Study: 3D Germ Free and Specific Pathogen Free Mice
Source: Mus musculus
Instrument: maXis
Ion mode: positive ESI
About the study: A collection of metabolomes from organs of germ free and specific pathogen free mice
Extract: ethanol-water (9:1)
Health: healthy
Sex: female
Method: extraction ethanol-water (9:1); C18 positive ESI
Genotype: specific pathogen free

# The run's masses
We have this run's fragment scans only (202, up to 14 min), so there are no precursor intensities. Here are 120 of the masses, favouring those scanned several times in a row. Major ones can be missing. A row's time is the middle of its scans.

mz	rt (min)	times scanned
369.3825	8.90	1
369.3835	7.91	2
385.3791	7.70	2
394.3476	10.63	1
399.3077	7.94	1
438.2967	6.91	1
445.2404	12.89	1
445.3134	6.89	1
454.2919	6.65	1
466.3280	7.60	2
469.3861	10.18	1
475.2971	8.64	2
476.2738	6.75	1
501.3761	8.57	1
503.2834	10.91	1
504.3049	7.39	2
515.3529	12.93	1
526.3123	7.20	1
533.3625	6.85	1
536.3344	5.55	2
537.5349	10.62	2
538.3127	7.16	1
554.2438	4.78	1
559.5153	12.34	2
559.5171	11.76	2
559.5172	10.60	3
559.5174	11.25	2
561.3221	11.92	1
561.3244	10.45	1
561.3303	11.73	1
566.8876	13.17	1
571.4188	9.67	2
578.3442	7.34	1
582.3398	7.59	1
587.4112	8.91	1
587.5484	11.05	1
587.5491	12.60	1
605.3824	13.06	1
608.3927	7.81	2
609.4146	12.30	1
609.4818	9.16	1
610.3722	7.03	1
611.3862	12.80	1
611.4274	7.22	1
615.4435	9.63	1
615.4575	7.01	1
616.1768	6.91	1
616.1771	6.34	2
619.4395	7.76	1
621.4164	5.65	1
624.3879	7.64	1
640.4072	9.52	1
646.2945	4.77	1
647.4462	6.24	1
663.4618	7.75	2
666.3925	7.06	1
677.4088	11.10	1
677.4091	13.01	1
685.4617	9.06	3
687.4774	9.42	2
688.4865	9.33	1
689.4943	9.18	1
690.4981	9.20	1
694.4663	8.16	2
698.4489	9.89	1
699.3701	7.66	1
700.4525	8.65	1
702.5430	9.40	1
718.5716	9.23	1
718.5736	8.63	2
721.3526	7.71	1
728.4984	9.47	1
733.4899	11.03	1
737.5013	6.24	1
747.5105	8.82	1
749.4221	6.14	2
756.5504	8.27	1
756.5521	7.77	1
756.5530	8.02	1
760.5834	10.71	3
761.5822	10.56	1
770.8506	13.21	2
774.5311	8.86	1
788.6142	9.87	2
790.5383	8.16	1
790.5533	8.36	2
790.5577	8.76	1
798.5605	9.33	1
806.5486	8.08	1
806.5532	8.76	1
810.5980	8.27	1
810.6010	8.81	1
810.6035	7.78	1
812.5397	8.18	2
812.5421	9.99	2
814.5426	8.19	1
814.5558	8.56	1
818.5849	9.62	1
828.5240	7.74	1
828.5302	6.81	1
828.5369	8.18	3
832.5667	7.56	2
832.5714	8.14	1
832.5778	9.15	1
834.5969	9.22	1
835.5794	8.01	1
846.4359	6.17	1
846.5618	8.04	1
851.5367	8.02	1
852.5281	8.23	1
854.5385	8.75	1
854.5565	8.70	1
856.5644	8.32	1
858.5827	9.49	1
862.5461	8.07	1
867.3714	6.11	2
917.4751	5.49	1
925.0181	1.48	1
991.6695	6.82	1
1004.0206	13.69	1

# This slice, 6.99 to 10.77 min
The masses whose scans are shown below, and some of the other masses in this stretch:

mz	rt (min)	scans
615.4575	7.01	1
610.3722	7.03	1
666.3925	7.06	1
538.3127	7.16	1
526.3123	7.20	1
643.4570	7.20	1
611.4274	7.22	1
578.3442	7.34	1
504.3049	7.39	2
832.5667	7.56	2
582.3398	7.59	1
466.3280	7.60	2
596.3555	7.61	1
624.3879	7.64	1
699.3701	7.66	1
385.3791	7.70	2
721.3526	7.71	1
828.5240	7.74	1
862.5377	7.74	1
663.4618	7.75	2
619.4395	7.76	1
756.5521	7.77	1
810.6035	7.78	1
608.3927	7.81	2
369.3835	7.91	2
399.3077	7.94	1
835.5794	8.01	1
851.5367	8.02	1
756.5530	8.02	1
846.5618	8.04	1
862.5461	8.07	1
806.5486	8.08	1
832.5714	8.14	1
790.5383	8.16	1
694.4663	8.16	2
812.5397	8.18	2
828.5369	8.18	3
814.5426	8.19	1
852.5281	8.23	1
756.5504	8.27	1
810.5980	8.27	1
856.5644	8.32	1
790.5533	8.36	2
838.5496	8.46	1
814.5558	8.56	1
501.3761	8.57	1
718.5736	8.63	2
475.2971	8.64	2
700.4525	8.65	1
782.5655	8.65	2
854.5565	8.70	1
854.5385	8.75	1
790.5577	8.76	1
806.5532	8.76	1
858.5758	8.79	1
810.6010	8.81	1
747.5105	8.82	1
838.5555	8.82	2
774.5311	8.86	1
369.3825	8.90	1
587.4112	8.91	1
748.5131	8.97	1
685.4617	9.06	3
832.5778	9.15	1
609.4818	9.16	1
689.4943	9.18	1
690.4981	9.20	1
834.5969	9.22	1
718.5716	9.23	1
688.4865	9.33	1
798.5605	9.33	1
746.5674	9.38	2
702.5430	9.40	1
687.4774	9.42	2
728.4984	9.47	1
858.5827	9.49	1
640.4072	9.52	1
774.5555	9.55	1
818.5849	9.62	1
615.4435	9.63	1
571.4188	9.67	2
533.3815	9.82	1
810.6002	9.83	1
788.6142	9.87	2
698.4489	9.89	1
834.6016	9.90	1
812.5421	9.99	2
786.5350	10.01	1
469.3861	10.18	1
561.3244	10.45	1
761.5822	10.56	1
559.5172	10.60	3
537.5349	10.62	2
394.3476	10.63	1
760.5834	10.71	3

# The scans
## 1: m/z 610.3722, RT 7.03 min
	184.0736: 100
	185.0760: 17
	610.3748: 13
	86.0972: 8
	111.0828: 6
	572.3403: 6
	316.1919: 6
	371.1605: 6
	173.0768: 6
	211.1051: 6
Ion formula C29H57NO10P+; adduct and structure open. Class: Glycerophospholipids.
Peak formulas, by exact mass: 610.3748 C29H57NO10P+ (precursor); 316.1919 C19H26NO3+; 86.0972 C5H12N+

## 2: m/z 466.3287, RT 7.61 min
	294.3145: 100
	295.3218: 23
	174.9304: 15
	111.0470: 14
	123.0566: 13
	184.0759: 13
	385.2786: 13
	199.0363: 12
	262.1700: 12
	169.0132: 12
Ion formula C23H49NO6P+; adduct and structure open. Class: Glycerophospholipids.
Peak formulas, by exact mass: 294.3145 C20H40N+; 199.0363 C5H12O6P+

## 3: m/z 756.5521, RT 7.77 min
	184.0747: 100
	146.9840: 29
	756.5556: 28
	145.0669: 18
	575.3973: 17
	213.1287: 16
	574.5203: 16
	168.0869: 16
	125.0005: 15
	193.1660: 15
Likely the lipid PC 34:3 (C42H78NO8P, [M+H]+).
Peak formulas, by exact mass: 756.5556 C42H79NO8P+ (precursor); 574.5203 C37H68NO3+; 213.1287 C15H17O+; 168.0869 C5H14NO5+; 146.9840 C4H4O4P+; 125.0005 C2H6O4P+

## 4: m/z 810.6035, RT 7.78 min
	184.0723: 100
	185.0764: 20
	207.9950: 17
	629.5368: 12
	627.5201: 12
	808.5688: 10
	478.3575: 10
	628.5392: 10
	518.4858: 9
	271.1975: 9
Fragments are those of a phosphatidylcholine. Mass fits PC 38:4, C46H84NO8P, as [M+H]+. Only the total of carbons and double bonds is known.
Peak formulas, by exact mass: 628.5392 C37H75NO4P+; 478.3575 C29H51O3P+•

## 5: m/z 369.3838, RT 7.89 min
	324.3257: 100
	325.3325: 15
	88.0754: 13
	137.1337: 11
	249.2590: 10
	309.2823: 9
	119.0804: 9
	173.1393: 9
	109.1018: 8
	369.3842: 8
Likely formula C23H48N2O ([M+H]+, ion C23H49N2O+).
Peak formulas, by exact mass: 369.3842 C23H49N2O+ (precursor); 324.3257 C21H42NO+ (C2H7N lost); 109.1018 C8H13+; 88.0754 C4H10NO+
Structure candidates for C23H48N2O [M+H]+, most likely first: Stearamidopropyl dimethylamine, CCCCCCCCCCCCCCCCCC(=O)NCCCN(C)C (0.46); N-[3-(dimethylamino)propyl]-16-methylheptadecanamide, CC(C)CCCCCCCCCCCCCCC(=O)NCCCN(C)C (0.17); N-[1-(dimethylamino)propan-2-yl]octadecanamide, CCCCCCCCCCCCCCCCCC(=O)NC(C)CN(C)C (0.04); other (0.33)

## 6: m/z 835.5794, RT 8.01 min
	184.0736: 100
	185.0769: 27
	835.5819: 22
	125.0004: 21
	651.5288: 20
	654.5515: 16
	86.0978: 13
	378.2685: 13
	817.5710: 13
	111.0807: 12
Likely formula C43H80NO11P ([M+NH4]+, ion C43H84N2O11P+). Class: Glycerophospholipids.
Peak formulas, by exact mass: 835.5819 C43H84N2O11P+ (precursor); 817.5710 C43H82N2O10P+ (H2O lost); 125.0004 C2H6O4P+; 111.0807 C7H11O+
Structure candidates for C43H80NO11P [M+NH4]+, most likely first: CCCCCCCCCCCCCCCCC(=O)OC(COC(=O)CC=CCC1C(O)CC(O)C1C=CC(O)CCCCC)COP(=O)([O-])OCC[N+](C)(C)C (0.04); CCCCCCCCCCCCCCCCC(=O)OCC(COP(=O)([O-])OCC[N+](C)(C)C)OC(=O)CC=CCC1C(O)CC(O)C1C=CC(O)CCCCC (0.04); CCCCCCCCCCCCCCC(=O)OC(COC(=O)CCCC=CCC1C(O)CC(O)C1C=CC(O)CCCCC)COP(=O)([O-])OCC[N+](C)(C)C (0.04); CCCCCCCCCCCCCCC(=O)OC(COC(=O)CCCCCCC1C(=O)CC(O)C1C=CC(O)CCCCC)COP(=O)([O-])OCC[N+](C)(C)C (0.04); CCCCCCCCCCCCCCC(=O)OCC(COP(=O)([O-])OCC[N+](C)(C)C)OC(=O)CCCC=CCC1C(O)CC(O)C1C=CC(O)CCCCC (0.03); other (0.81)

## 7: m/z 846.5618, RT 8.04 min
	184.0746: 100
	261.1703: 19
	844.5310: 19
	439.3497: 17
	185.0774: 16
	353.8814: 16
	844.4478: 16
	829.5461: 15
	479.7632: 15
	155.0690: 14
Tentative composition C48H81NO9P+.

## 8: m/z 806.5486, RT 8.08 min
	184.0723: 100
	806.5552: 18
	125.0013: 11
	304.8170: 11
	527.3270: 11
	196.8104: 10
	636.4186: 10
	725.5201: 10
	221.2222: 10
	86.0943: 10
Tentative composition C42H81NO11P+. A better scan would help confirm this.

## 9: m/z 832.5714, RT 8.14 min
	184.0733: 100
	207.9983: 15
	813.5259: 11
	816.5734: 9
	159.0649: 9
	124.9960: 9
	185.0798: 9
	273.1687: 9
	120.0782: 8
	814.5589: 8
Tentative composition C44H83NO11P+.
Peak formulas, by exact mass: 814.5589 C44H81NO10P+ (H2O lost); 273.1687 C14H25O5+; 185.0798 C9H13O4+; 159.0649 C7H11O4+
Structure candidates for C44H82NO11P [M+H]+, most likely first: p-isopgf2-pc, CCCCCCCCCCCCCCCC(=O)OCC(COP(=O)([O-])OCC[N+](C)(C)C)OC(=O)CCCC=CCC1C(O)CC(O)C1C=CC(O)CCCCC (0.18); other (0.82)

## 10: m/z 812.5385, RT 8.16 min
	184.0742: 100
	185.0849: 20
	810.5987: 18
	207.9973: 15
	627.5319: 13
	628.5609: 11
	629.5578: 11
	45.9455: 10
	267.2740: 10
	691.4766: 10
Ion formula C44H79NO10P+; adduct and structure open. Class: Glycerophospholipids. A better scan would help confirm this.
Peak formulas, by exact mass: 627.5319 C41H71O4+

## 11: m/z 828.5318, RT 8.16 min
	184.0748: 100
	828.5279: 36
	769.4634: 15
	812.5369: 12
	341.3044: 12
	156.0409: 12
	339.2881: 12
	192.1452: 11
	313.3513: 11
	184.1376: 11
Tentative composition C44H79NO11P+. A better scan would help confirm this.
Peak formulas, by exact mass: 769.4634 C41H70O11P+ (C3H9N lost); 341.3044 C21H41O3+; 339.2881 C21H39O3+; 156.0409 C7H8O4+•
Structure candidates for C44H78NO11P [M+H]+, most likely first: CCCCCC=CCC1C(=CC2OC2CCCC(=O)OC(COC(=O)CCCCCCCCCCCCCCC)COP(=O)([O-])OCC[N+](C)(C)C)C(=O)CC1O (0.27); CCC=CCC(O)C=CC1C2CC(OO2)C1CC=CCCCC(=O)OC(COC(=O)CCCCCCCCCCCCCCC)COP(=O)([O-])OCC[N+](C)(C)C (0.05); other (0.68)

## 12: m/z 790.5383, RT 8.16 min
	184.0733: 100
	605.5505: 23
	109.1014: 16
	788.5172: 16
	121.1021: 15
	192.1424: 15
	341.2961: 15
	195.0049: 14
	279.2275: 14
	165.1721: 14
Tentative composition C45H77NO8P+.
Peak formulas, by exact mass: 605.5505 C39H73O4+; 195.0049 C5H8O6P+; 121.1021 C9H13+; 109.1014 C8H13+

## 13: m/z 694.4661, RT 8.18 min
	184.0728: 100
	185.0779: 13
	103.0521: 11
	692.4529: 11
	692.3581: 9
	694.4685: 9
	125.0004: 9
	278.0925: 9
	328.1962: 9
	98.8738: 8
Likely the lipid PC 27:1;O2 (C35H68NO10P, [M+H]+).
Peak formulas, by exact mass: 694.4685 C35H69NO10P+ (precursor); 278.0925 C14H17NO3P+; 125.0004 C2H6O4P+

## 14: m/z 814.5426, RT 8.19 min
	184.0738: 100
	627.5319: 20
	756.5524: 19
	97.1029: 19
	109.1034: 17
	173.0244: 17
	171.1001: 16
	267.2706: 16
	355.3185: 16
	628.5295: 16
Tentative composition C40H81NO13P+.
Peak formulas, by exact mass: 355.3185 C22H43O3+

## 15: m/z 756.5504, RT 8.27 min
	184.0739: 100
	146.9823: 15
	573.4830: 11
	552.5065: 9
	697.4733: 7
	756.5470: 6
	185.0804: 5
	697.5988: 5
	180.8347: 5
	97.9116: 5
Likely the lipid PC 34:3 (C42H78NO8P, [M+H]+).
Peak formulas, by exact mass: 756.5470 C42H79NO8P+ (precursor); 185.0804 C9H13O4+

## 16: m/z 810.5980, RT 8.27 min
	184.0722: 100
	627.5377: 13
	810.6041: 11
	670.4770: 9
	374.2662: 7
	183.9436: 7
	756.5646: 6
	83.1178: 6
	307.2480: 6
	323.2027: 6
Lipid: PC 38:4 (C46H84NO8P, [M+H]+). Only the total of carbons and double bonds is known.
Peak formulas, by exact mass: 810.6041 C46H85NO8P+ (precursor); 670.4770 C37H69NO7P+; 307.2480 C16H35O5+

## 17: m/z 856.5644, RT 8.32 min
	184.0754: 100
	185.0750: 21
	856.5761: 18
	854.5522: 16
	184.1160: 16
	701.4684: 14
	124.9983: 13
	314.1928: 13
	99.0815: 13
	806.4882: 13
Ion formula C46H83NO11P+; adduct and structure open. A better scan would help confirm this.

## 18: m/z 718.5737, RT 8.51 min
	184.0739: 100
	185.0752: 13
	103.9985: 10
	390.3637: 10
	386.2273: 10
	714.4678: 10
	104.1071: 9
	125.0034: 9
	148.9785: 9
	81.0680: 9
[M+H]+ of PC O-32:1, C40H80NO7P (rule-based lipid annotation).
Peak formulas, by exact mass: 104.1071 C5H14NO+; 103.9985 C2H2NO4+

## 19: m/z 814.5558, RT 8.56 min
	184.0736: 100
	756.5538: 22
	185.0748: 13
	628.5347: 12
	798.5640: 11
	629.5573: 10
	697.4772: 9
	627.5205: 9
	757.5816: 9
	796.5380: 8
Likely the lipid PC 36:4;O2 (C44H80NO10P, [M+H]+).
Peak formulas, by exact mass: 756.5538 C42H79NO8P+ (C2H2O2 lost); 697.4772 C39H70O8P+; 627.5205 C37H71O7+

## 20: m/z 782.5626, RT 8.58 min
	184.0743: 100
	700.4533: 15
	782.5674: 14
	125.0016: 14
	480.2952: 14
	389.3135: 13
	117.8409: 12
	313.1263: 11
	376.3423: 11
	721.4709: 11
Tentative composition C42H82NNaO8P+. A better scan would help confirm this.
Peak formulas, by exact mass: 782.5674 C42H82NNaO8P+ (precursor); 376.3423 C21H46NO4+

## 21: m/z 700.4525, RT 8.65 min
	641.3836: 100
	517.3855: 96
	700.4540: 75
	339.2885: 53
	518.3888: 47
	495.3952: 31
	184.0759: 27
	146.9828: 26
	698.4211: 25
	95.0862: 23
Tentative composition C35H68NNaO9P+. This ion alone may not settle the call.
Peak formulas, by exact mass: 700.4540 C35H68NNaO9P+ (precursor); 95.0862 C7H11+

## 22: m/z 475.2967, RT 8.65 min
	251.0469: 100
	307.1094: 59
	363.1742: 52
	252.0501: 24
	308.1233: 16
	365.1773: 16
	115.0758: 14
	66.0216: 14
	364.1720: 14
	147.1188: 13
Tentative composition C28H44O4P+. Class: Organic phosphoric acids and derivatives.
Peak formulas, by exact mass: 363.1742 C20H28O4P+; 307.1094 C16H20O4P+; 251.0469 C12H12O4P+
Structure candidates for C28H43O4P [M+H]+, most likely first: CC(C)(C)CC(C)(C)c1ccc(OP(=O)(O)Oc2ccc(C(C)(C)CC(C)(C)C)cc2)cc1 (0.18); bis(4-tert-butylphenyl) 2-ethylhexyl phosphate, CCCCC(CC)COP(=O)(Oc1ccc(C(C)(C)C)cc1)Oc1ccc(C(C)(C)C)cc1 (0.04); bis(2,4-ditert-butylphenyl) hydrogen phosphate, CC(C)(C)c1ccc(OP(=O)(O)Oc2ccc(C(C)(C)C)cc2C(C)(C)C)c(C(C)(C)C)c1 (0.04); bis(4-octylphenyl) hydrogen phosphate, CCCCCCCCc1ccc(OP(=O)(O)Oc2ccc(CCCCCCCC)cc2)cc1 (0.04); other (0.70)

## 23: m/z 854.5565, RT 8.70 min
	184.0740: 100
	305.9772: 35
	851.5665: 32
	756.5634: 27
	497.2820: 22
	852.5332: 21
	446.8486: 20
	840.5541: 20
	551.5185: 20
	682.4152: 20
Ion formula C46H81NO11P+; adduct and structure open. A better scan would help confirm this.

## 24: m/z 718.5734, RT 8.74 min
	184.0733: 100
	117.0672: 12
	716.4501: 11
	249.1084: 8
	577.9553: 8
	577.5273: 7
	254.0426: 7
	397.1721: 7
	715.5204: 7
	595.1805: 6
Lipid: PC O-32:1 (C40H80NO7P, [M+H]+).
Peak formulas, by exact mass: 254.0426 C7H13NO7P+

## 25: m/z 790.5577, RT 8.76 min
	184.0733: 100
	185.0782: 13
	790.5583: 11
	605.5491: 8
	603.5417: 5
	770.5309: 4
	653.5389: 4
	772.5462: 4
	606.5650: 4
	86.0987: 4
A weak lead: PS 36:1, C42H80NO10P, [M+H]+.
Peak formulas, by exact mass: 790.5583 C42H81NO10P+ (precursor); 605.5491 C39H73O4+

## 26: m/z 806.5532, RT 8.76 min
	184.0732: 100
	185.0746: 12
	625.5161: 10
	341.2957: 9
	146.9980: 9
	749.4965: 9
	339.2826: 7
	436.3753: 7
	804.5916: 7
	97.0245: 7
Tentative composition C42H81NO11P+.
Peak formulas, by exact mass: 749.4965 C39H74O11P+ (C3H7N lost)

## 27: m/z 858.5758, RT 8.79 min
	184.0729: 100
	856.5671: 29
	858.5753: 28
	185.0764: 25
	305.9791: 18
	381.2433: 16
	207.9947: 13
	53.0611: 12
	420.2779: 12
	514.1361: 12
No confident formula. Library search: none.

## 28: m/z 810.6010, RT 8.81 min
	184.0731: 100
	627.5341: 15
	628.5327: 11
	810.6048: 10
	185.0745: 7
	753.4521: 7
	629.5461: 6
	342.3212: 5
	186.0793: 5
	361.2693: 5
[M+H]+ of PC 38:4, C46H84NO8P (rule-based lipid annotation). Only the total of carbons and double bonds is known.
Peak formulas, by exact mass: 810.6048 C46H85NO8P+ (precursor); 628.5327 C40H70NO4+; 627.5341 C41H71O4+

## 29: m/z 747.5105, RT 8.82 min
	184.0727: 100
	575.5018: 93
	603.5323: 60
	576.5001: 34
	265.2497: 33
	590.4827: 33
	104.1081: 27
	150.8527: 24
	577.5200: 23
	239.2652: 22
No confident formula. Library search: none.

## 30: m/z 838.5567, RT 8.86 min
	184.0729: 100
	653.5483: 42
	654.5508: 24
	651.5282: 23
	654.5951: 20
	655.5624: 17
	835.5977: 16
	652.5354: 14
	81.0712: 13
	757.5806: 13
Level 3: PS 40:5 | C46H80NO10P | [M+H]+.
Peak formulas, by exact mass: 655.5624 C43H75O4+

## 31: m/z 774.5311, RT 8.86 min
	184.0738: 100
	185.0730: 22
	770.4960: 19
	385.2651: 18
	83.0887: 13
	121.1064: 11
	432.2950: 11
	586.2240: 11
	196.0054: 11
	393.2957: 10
A weak lead: PS 35:2, C41H76NO10P, [M+H]+. A better scan would help confirm this.
Peak formulas, by exact mass: 432.2950 C22H42NO7+

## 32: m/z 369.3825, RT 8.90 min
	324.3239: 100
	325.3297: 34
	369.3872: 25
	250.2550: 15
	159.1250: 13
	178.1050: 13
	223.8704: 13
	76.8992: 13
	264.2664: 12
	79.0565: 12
Tentative composition C23H49N2O+.

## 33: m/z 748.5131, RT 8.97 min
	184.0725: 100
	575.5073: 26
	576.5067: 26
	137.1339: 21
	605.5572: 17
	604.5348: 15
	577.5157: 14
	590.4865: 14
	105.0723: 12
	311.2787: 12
Tentative composition C39H75NO10P+.

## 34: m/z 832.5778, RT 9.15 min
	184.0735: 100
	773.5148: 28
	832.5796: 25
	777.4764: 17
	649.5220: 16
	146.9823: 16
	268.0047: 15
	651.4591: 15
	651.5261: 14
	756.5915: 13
Tentative composition C46H84NNaO8P+. A better scan would help confirm this.
Peak formulas, by exact mass: 832.5796 C46H84NNaO8P+ (precursor); 649.5220 C43H69O4+; 146.9823 C2H5NaO4P+

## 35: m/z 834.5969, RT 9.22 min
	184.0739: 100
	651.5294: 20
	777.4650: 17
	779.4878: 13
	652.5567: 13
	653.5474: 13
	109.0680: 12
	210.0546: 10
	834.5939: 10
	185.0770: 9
Lipid: PC 40:6 (C48H84NO8P, [M+H]+). Only the total of carbons and double bonds is known.
Peak formulas, by exact mass: 834.5939 C48H85NO8P+ (precursor); 210.0546 C13H8NO2+

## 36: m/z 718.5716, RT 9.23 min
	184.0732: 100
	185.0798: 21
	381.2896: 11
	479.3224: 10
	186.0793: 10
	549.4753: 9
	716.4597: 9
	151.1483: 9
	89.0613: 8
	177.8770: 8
Level 3: PC O-32:1 | C40H80NO7P | [M+H]+.
Peak formulas, by exact mass: 185.0798 C9H13O4+; 151.1483 C11H19+

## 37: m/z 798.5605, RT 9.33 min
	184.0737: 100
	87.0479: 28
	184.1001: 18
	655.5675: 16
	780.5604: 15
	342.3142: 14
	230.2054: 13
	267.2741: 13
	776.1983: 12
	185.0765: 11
A weak lead: PC 36:4;O, C44H80NO9P, [M+H]+.

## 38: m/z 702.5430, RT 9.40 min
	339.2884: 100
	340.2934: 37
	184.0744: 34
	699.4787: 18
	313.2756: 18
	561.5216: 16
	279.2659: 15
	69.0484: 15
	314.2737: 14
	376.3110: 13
Ion formula C39H77NO7P+; adduct and structure open.

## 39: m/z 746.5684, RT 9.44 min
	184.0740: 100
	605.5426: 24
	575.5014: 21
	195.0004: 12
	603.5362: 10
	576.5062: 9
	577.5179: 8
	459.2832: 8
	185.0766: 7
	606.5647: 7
Ion formula C41H81NO8P+; adduct and structure open.
Peak formulas, by exact mass: 603.5362 C39H71O4+; 577.5179 C37H69O4+; 575.5014 C37H67O4+

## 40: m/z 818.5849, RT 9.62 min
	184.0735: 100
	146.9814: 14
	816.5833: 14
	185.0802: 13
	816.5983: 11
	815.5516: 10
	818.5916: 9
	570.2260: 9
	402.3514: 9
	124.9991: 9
Likely the lipid PS 38:1 (C44H84NO10P, [M+H]+). A better scan would help confirm this.
Peak formulas, by exact mass: 818.5916 C44H85NO10P+ (precursor); 185.0802 C9H13O4+; 124.9991 C2H6O4P+

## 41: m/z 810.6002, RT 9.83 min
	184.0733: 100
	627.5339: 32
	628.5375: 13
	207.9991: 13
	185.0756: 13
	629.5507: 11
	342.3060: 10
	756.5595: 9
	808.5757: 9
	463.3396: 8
[M+H]+ of PC 38:4, C46H84NO8P (rule-based lipid annotation). Sum composition; the individual chains are not resolved.
Peak formulas, by exact mass: 629.5507 C41H73O4+; 627.5339 C41H71O4+; 463.3396 C28H47O5+

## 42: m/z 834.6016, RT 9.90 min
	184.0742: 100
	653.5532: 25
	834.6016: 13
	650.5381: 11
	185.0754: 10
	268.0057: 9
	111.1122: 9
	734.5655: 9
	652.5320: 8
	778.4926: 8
PC 40:6, C48H84NO8P, [M+H]+; phosphatidylcholine by its class-specific fragments.
Peak formulas, by exact mass: 834.6016 C48H85NO8P+ (precursor); 652.5320 C42H70NO4+

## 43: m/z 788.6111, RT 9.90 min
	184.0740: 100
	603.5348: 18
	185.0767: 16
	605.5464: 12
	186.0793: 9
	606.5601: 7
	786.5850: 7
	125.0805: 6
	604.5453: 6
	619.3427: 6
[M+H]+ of PC 36:1, C44H86NO8P (rule-based lipid annotation).
Peak formulas, by exact mass: 603.5348 C39H71O4+

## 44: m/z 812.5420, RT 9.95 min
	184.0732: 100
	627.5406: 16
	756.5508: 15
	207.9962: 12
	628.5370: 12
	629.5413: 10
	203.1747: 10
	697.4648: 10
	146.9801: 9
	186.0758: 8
Likely the lipid PS 38:4 (C44H78NO10P, [M+H]+).
Peak formulas, by exact mass: 756.5508 C42H79NO8P+ (C2O2 lost)

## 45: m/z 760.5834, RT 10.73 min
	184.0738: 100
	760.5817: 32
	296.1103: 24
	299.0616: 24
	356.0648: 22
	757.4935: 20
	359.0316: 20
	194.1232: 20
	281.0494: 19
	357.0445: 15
Fragments are those of a phosphatidylcholine. Mass fits PC 34:1, C42H82NO8P, as [M+H]+.

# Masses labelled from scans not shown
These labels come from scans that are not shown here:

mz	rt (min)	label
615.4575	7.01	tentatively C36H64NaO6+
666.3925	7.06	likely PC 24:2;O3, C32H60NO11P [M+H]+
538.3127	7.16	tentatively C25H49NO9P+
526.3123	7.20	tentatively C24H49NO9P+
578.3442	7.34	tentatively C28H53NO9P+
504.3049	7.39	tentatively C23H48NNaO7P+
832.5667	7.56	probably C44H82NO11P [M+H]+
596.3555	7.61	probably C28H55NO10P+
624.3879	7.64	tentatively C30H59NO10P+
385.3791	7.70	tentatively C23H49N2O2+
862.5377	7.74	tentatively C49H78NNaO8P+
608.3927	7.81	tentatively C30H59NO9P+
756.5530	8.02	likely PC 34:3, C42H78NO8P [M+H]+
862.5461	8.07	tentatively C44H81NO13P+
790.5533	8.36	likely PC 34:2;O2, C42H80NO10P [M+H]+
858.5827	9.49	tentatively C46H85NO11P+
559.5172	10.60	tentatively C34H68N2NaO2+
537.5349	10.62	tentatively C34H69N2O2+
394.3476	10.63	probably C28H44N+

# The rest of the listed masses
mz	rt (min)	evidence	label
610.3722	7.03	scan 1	C29H57NO10P+
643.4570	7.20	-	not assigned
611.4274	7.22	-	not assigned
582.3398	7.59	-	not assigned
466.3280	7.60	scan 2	C23H49NO6P+
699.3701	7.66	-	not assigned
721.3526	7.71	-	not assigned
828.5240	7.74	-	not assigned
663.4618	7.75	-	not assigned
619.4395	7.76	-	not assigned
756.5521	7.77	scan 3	likely PC 34:3, C42H78NO8P [M+H]+
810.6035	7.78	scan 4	PC 38:4, C46H84NO8P [M+H]+
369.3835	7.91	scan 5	probably C23H48N2O [M+H]+
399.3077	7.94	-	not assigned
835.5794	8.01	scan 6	probably C43H80NO11P [M+NH4]+
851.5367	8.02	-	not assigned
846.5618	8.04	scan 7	tentatively C48H81NO9P+
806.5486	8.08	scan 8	tentatively C42H81NO11P+
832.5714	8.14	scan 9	tentatively C44H83NO11P+
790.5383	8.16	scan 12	tentatively C45H77NO8P+
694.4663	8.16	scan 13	likely PC 27:1;O2, C35H68NO10P [M+H]+
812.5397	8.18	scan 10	probably C44H79NO10P+
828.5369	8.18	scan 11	tentatively C44H79NO11P+
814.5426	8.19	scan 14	tentatively C40H81NO13P+
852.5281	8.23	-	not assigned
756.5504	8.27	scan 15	likely PC 34:3, C42H78NO8P [M+H]+
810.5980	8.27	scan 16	PC 38:4, C46H84NO8P [M+H]+
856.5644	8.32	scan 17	probably C46H83NO11P+
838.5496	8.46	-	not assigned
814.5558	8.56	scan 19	likely PC 36:4;O2, C44H80NO10P [M+H]+
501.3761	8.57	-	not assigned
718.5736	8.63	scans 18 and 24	PC O-32:1, C40H80NO7P [M+H]+
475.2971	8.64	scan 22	tentatively C28H44O4P+
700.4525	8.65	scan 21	tentatively C35H68NNaO9P+
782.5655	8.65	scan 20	tentatively C42H82NNaO8P+
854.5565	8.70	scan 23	probably C46H81NO11P+
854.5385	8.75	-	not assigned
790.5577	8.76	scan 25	tentatively PS 36:1, C42H80NO10P [M+H]+
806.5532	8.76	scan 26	tentatively C42H81NO11P+
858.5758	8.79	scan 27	not assigned
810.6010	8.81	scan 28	PC 38:4, C46H84NO8P [M+H]+
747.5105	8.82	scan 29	not assigned
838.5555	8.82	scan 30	PS 40:5, C46H80NO10P [M+H]+
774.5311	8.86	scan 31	tentatively PS 35:2, C41H76NO10P [M+H]+
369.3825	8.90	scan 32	tentatively C23H49N2O+
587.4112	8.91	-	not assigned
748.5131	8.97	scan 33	tentatively C39H75NO10P+
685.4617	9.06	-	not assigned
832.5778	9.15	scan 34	tentatively C46H84NNaO8P+
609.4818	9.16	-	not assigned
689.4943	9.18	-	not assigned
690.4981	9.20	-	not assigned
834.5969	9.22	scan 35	PC 40:6, C48H84NO8P [M+H]+
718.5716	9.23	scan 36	PC O-32:1, C40H80NO7P [M+H]+
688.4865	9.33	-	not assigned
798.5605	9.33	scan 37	tentatively PC 36:4;O, C44H80NO9P [M+H]+
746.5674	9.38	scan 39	C41H81NO8P+
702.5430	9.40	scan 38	probably C39H77NO7P+
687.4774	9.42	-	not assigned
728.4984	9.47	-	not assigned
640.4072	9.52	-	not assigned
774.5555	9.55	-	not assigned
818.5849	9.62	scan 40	likely PS 38:1, C44H84NO10P [M+H]+
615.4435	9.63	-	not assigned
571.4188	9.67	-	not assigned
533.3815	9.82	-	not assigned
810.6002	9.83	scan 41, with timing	PC 38:4, C46H84NO8P [M+H]+, though it may just be [M+Na]+ of the molecule that gives 788.6142 (PC 36:1)
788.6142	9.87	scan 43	PC 36:1, C44H86NO8P [M+H]+
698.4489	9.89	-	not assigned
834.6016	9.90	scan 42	PC 40:6, C48H84NO8P [M+H]+
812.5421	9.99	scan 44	likely PS 38:4, C44H78NO10P [M+H]+
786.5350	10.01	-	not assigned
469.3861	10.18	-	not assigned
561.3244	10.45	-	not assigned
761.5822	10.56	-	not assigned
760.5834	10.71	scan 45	PC 34:1, C42H82NO8P [M+H]+